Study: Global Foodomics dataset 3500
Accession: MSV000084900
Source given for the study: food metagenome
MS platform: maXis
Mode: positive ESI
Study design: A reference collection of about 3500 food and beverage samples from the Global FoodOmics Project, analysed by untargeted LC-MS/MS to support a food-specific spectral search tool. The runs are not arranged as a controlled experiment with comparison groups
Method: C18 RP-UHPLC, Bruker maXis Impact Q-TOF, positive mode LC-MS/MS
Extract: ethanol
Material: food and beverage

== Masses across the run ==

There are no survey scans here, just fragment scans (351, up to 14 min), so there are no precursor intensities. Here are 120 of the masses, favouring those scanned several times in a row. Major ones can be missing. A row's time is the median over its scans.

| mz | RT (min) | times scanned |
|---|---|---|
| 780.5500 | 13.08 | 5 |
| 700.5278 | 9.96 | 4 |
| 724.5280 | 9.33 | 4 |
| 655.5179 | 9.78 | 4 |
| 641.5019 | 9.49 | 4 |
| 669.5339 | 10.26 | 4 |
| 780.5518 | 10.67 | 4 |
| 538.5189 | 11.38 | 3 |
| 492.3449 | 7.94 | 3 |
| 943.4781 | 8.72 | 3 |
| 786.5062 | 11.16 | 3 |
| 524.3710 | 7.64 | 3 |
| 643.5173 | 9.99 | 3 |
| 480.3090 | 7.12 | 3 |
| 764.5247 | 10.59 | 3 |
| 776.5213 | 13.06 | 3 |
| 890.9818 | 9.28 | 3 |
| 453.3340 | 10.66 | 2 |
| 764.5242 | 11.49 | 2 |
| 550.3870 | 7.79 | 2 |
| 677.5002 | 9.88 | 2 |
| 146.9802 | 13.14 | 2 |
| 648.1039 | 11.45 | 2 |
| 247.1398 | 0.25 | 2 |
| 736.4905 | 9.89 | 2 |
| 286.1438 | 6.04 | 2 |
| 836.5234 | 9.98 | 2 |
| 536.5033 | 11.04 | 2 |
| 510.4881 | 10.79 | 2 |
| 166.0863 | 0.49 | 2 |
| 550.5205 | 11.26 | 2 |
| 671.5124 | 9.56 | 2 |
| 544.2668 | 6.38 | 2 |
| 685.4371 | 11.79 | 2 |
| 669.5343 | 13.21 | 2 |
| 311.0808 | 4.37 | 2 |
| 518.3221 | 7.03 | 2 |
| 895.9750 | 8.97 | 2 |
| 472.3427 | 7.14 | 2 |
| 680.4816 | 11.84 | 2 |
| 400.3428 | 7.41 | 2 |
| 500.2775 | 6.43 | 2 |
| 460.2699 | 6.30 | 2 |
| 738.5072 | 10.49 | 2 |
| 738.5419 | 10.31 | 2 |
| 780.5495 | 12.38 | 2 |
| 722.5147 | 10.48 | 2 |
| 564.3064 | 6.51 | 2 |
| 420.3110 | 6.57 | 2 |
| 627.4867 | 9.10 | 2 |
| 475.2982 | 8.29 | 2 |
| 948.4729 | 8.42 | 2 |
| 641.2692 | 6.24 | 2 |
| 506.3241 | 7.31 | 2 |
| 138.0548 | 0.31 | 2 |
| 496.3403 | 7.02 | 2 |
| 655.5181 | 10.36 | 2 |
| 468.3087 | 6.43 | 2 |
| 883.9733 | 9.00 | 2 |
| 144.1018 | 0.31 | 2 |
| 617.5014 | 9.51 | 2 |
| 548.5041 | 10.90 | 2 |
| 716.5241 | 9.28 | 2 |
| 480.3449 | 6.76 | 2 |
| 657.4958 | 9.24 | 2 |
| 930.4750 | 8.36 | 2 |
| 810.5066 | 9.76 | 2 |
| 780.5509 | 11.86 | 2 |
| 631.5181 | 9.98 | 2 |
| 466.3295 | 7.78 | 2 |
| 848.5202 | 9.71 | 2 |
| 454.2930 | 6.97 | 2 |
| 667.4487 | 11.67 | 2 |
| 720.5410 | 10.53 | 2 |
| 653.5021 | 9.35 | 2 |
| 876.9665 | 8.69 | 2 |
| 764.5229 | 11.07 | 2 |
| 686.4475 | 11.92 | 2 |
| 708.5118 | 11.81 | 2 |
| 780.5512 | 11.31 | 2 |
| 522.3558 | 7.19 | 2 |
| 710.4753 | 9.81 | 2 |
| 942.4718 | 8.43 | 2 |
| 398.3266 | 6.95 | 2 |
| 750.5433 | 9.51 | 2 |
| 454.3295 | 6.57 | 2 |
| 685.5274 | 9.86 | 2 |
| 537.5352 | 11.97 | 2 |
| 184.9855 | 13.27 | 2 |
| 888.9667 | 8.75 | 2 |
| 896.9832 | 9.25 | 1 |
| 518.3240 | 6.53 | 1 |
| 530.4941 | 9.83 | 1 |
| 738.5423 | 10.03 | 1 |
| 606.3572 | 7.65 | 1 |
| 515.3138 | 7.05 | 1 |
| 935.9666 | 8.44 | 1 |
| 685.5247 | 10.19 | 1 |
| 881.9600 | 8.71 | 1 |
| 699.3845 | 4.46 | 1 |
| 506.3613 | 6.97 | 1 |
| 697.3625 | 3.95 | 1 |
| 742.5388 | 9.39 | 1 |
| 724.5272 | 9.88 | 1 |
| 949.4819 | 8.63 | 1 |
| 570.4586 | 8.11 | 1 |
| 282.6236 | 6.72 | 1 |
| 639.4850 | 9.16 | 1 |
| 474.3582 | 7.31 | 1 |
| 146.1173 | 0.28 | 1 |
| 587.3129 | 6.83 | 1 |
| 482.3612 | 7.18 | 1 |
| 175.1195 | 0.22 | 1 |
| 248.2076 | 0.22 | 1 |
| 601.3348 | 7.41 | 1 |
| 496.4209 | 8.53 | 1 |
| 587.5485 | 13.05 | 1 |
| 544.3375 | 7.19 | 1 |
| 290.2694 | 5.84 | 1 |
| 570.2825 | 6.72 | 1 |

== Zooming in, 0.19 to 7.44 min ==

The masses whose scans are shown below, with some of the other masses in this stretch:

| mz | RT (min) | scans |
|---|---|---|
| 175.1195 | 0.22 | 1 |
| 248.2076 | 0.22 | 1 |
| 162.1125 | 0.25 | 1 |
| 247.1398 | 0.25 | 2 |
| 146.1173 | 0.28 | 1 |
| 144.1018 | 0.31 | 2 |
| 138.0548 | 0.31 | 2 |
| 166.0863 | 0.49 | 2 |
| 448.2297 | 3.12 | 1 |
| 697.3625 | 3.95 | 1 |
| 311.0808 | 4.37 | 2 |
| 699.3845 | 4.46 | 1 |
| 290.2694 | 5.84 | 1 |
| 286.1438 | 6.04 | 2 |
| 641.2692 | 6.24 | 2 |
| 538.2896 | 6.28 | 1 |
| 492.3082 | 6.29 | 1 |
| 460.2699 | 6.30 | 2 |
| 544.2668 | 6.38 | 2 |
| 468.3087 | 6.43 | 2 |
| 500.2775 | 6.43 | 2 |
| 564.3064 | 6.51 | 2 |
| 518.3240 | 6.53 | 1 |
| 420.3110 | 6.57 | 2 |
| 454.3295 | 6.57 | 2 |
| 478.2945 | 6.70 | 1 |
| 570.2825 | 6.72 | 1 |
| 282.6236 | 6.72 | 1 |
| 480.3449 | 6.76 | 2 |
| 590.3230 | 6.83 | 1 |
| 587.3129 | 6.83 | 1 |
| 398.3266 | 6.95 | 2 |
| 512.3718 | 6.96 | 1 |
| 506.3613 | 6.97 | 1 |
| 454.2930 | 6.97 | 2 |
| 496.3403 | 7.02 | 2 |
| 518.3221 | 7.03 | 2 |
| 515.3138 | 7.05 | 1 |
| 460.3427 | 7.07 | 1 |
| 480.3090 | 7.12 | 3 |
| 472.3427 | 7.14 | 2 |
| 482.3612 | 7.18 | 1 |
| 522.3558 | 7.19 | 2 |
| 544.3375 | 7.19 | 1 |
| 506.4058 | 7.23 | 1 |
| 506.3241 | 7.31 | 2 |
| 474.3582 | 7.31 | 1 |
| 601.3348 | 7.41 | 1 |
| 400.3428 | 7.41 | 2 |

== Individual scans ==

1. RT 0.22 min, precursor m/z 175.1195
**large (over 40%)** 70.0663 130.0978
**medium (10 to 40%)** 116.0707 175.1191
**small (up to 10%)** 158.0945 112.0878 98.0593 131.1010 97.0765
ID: C6H14N4O2, seen as [M+H]+. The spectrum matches Arginine, N=C(N)NCCCC(N)C(=O)O (MSI level 2).
Peak formulas, by exact mass:
175.1191 precursor
130.0978 C5H12N3O+ (CH3NO lost)
116.0707 C5H10NO2+ (CH5N3 lost)
112.0878 C5H10N3+ (CH5NO2 lost)

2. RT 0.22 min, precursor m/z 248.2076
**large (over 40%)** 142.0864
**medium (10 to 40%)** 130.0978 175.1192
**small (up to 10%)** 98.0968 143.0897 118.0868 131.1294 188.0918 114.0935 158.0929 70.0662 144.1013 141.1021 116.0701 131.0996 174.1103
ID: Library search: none. No confident formula. Small ions: 131.1294 C5H15N4+, 130.0978 C5H12N3O+.

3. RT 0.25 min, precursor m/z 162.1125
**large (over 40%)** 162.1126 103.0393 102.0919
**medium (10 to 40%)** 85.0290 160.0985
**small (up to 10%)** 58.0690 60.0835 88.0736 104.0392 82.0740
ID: Composition C7H16NO3+; not identified further.
Peak formulas, by exact mass:
162.1126 precursor
103.0393 C4H7O3+ (C3H9N lost)
102.0919 C5H12NO+ (C2H4O2 lost)
85.0290 C4H5O2+

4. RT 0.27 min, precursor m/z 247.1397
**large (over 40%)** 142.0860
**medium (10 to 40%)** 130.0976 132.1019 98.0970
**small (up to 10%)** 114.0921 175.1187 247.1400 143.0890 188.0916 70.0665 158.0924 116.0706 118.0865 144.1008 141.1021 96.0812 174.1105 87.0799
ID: C9H18N4O4, [M+H]+: Octopine or an isomer (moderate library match). C(CCN=C(N)N)C(NC(C)C(=O)O)C(=O)O.
Peak formulas, by exact mass:
247.1400 precursor
188.0916 C8H14NO4+ (CH5N3 lost)
175.1187 C6H15N4O2+ (C3H4O2 lost)
158.0924 C6H12N3O2+ (C3H7NO2 lost)
142.0860 C7H12NO2+
141.1021 C7H13N2O+
130.0976 C5H12N3O+
116.0706 C5H10NO2+
114.0921 C6H12NO+
98.0970 C6H12N+
87.0799 C5H11O+

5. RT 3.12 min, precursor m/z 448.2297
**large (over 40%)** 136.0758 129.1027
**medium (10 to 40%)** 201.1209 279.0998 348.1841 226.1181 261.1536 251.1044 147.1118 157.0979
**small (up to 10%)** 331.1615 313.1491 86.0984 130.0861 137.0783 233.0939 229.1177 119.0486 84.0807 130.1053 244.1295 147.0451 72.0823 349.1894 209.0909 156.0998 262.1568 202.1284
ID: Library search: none. No confident formula. Small ions: 157.0979 C7H13N2O2+, 136.0758 C8H10NO+, 130.0861 C6H12NO2+, 129.1027 C6H13N2O+, 84.0807 C5H10N+.

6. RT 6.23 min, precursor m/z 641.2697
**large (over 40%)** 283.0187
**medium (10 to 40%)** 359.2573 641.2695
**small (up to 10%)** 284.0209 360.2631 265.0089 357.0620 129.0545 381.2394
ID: Tentatively the lipid LPI 20:5 (C29H47O12P, [M+Na]+).
Peak formulas, by exact mass:
641.2695 precursor
283.0187 C6H13NaO9P+

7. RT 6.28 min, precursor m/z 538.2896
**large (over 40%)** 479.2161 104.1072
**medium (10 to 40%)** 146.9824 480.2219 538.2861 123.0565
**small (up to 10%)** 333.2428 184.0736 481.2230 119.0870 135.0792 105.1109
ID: Probably LPC 18:4, C26H46NO7P, as [M+Na]+.
Peak formulas, by exact mass:
538.2861 precursor
479.2161 C23H37NaO7P+ (C3H9N lost)
333.2428 C21H33O3+
146.9824 C2H5NaO4P+
135.0792 C7H12NaO+
104.1072 C5H14NO+

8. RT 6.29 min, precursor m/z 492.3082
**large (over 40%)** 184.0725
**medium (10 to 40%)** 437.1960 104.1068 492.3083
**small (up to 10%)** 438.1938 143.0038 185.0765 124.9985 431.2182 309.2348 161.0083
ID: Fragments are those of a lysophosphatidylcholine. Mass fits LPC 16:2, C24H46NO7P, as [M+H]+.
Peak formulas, by exact mass:
492.3083 precursor
104.1068 C5H14NO+

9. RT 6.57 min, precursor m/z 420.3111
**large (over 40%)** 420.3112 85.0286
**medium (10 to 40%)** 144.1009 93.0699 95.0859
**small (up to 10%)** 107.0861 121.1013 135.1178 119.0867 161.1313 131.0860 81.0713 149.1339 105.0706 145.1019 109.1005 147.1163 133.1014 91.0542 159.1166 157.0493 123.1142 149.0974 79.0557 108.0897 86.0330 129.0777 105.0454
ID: Fragments are those of a acylcarnitine. Mass fits CAR 18:4, C25H41NO4, as [M+H]+.
Peak formulas, by exact mass:
420.3112 precursor
159.1166 C12H15+
157.0493 C7H9O4+
147.1163 C11H15+
135.1178 C10H15+
133.1014 C10H13+
131.0860 C10H11+
121.1013 C9H13+
119.0867 C9H11+
109.1005 C8H13+
107.0861 C8H11+
105.0706 C8H9+
95.0859 C7H11+
93.0699 C7H9+
91.0542 C7H7+
85.0286 C4H5O2+

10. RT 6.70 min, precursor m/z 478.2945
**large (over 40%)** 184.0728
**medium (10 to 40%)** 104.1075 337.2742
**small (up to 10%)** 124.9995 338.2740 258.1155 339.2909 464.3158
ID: Composition C23H45NO7P+; not identified further. Class: Glycerophospholipids.
Peak formulas, by exact mass:
339.2909 C21H39O3+
337.2742 C21H37O3+
124.9995 C2H6O4P+
104.1075 C5H14NO+

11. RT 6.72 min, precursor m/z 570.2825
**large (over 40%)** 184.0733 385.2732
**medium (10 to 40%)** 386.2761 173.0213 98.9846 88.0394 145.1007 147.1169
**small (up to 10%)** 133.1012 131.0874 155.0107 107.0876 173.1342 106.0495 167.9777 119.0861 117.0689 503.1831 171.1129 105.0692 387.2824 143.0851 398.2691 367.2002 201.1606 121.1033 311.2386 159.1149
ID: Probably LPS 22:6, C28H44NO9P, as [M+H]+.
Peak formulas, by exact mass:
398.2691 C25H36NO3+
173.0213 C3H10O6P+
155.0107 C3H8O5P+
147.1169 C11H15+
145.1007 C11H13+
143.0851 C11H11+
133.1012 C10H13+
119.0861 C9H11+
106.0495 C3H8NO3+
105.0692 C8H9+
98.9846 H4O4P+
88.0394 C3H6NO2+

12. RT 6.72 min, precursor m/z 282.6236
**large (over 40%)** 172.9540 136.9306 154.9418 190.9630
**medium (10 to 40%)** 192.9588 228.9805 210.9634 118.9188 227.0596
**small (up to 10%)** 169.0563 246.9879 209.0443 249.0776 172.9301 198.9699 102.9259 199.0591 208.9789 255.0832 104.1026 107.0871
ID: Likely inorganic or metal-containing ion.

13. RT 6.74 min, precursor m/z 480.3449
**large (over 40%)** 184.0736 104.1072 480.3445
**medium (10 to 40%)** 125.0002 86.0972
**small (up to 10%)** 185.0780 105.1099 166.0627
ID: Composition C24H51NO6P+; not identified further. Class: Glycerophospholipids.
Peak formulas, by exact mass:
480.3445 precursor
125.0002 C2H6O4P+
104.1072 C5H14NO+
86.0972 C5H12N+

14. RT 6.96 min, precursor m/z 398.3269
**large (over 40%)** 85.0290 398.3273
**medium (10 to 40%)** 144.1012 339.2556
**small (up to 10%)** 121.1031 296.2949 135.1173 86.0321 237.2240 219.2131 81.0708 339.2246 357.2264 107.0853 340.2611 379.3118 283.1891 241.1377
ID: Fragments are those of a acylcarnitine. Mass fits CAR 16:1, C23H43NO4, as [M+H]+. The chain is known only by its carbons and double bonds.
Peak formulas, by exact mass:
398.3273 precursor
296.2949 C19H38NO+
144.1012 C7H14NO2+
135.1173 C10H15+
85.0290 C4H5O2+

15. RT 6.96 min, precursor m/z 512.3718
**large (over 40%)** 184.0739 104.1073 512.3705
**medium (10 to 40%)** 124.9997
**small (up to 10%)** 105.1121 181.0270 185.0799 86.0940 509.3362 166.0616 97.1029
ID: Likely formula C25H54NO7P ([M+H]+, ion C25H55NO7P+).
Peak formulas, by exact mass:
512.3705 precursor
181.0270 C5H10O5P+
124.9997 C2H6O4P+
104.1073 C5H14NO+
Chance of each structure for C25H54NO7P [M+H]+:
47% 1-O-(2-methoxyhexadecyl)-glycerol-3-phosphocholine, CCCCCCCCCCCCCCC(COCC(O)COP(=O)([O-])OCC[N+](C)(C)C)OC
53% not listed

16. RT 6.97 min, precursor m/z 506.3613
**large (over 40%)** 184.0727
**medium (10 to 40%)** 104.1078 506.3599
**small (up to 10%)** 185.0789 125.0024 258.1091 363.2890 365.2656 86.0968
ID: [M+H]+ of LPC O-18:2, C26H52NO6P.
Peak formulas, by exact mass:
506.3599 precursor
363.2890 C23H39O3+
104.1078 C5H14NO+

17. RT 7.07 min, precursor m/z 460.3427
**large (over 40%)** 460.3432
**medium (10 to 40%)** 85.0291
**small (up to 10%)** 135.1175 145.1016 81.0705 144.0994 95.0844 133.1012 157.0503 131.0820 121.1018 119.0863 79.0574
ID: Composition C28H46NO4+; not identified further.
Peak formulas, by exact mass:
460.3432 precursor
157.0503 C7H9O4+
145.1016 C11H13+
135.1175 C10H15+
133.1012 C10H13+
121.1018 C9H13+
119.0863 C9H11+
85.0291 C4H5O2+
81.0705 C6H9+

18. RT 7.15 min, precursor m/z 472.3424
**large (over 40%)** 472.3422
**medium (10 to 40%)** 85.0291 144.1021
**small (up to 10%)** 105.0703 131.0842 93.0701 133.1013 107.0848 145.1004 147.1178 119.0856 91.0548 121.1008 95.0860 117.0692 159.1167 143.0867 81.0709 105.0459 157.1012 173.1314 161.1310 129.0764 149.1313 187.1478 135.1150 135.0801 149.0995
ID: Composition C29H46NO4+; not identified further.
Peak formulas, by exact mass:
472.3422 precursor
187.1478 C14H19+
159.1167 C12H15+
157.1012 C12H13+
147.1178 C11H15+
145.1004 C11H13+
144.1021 C7H14NO2+
143.0867 C11H11+
135.0801 C9H11O+
133.1013 C10H13+
121.1008 C9H13+
119.0856 C9H11+
117.0692 C9H9+
107.0848 C8H11+
105.0703 C8H9+
95.0860 C7H11+
93.0701 C7H9+
91.0548 C7H7+
85.0291 C4H5O2+
81.0709 C6H9+

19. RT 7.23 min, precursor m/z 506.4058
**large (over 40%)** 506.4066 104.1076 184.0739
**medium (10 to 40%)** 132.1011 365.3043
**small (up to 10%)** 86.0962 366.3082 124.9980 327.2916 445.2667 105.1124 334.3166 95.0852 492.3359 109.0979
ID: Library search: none. No confident formula. Small ions: 104.1076 C5H14NO+, 86.0962 C5H12N+.

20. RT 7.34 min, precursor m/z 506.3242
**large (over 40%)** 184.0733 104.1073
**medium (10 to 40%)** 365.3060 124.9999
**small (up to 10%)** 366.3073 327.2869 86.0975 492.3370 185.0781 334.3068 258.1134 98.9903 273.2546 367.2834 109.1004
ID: Composition C25H49NO7P+; not identified further.
Peak formulas, by exact mass:
365.3060 C23H41O3+
124.9999 C2H6O4P+
104.1073 C5H14NO+
86.0975 C5H12N+

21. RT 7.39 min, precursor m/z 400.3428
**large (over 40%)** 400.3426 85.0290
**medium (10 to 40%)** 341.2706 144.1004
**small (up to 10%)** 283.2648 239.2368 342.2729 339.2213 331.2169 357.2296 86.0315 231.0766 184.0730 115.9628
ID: Composition C23H46NO4+; not identified further.
Peak formulas, by exact mass:
400.3426 precursor
239.2368 C16H31O+
85.0290 C4H5O2+

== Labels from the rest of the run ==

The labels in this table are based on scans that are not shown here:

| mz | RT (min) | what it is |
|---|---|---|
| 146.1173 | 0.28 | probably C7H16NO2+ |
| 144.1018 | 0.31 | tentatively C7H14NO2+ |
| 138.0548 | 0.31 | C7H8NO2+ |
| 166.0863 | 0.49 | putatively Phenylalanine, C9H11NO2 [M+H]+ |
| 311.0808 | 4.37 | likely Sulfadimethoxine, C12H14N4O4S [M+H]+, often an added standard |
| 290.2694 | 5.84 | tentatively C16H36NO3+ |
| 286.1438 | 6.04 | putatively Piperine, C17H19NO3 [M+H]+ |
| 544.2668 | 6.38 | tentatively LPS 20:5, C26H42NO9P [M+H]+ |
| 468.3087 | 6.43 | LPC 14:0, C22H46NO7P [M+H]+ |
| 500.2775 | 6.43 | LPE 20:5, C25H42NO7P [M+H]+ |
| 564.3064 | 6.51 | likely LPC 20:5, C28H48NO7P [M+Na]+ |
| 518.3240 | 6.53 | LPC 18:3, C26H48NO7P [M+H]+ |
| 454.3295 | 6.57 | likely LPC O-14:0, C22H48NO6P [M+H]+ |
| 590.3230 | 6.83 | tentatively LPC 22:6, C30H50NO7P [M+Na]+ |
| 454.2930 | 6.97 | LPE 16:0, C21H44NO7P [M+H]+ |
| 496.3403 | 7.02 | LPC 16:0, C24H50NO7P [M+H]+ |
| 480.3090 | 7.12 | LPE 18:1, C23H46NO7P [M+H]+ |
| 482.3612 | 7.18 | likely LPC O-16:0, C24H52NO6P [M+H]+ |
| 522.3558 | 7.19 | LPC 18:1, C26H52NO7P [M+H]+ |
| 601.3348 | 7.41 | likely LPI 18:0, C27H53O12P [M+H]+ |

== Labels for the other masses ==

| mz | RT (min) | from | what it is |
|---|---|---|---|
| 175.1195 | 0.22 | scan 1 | putatively Arginine, C6H14N4O2 [M+H]+ |
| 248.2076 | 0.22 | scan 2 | unlabelled |
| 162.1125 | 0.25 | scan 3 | C7H16NO3+ |
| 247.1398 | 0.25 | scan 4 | tentatively Octopine or an isomer, C9H18N4O4 [M+H]+ |
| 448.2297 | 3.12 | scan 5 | unlabelled |
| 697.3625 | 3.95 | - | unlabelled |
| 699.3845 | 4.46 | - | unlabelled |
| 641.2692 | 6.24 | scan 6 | tentatively LPI 20:5, C29H47O12P [M+Na]+ |
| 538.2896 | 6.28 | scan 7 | likely LPC 18:4, C26H46NO7P [M+Na]+ |
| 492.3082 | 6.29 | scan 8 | LPC 16:2, C24H46NO7P [M+H]+ |
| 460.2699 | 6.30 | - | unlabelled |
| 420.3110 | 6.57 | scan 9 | CAR 18:4, C25H41NO4 [M+H]+ |
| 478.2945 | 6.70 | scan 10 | C23H45NO7P+ |
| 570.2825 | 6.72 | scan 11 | likely LPS 22:6, C28H44NO9P [M+H]+ |
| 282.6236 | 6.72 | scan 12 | probably an inorganic or metal-containing ion |
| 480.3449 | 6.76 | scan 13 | C24H51NO6P+ |
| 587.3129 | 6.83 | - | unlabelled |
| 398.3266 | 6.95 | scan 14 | CAR 16:1, C23H43NO4 [M+H]+ |
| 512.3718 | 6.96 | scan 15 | probably C25H54NO7P [M+H]+ |
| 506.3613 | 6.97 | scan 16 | LPC O-18:2, C26H52NO6P [M+H]+ |
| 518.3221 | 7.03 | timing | probably [M+Na]+ of the molecule that gives 496.3403 (LPC 16:0) |
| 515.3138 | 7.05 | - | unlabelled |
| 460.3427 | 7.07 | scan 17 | C28H46NO4+ |
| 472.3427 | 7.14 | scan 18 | C29H46NO4+ |
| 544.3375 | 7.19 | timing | probably [M+Na]+ of the molecule that gives 522.3558 (LPC 18:1) |
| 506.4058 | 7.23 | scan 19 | unlabelled |
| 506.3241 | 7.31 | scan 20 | C25H49NO7P+ |
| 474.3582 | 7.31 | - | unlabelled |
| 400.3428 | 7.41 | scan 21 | C23H46NO4+ |

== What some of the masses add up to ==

- At 7.02 min, 2 masses probably come from one molecule, LPC 16:0 (C24H50NO7P): 496.3403 [M+H]+ and 518.3221 [M+Na]+.
- At 7.19 min, 2 masses probably come from one molecule, LPC 18:1 (C26H52NO7P): 522.3558 [M+H]+ and 544.3375 [M+Na]+.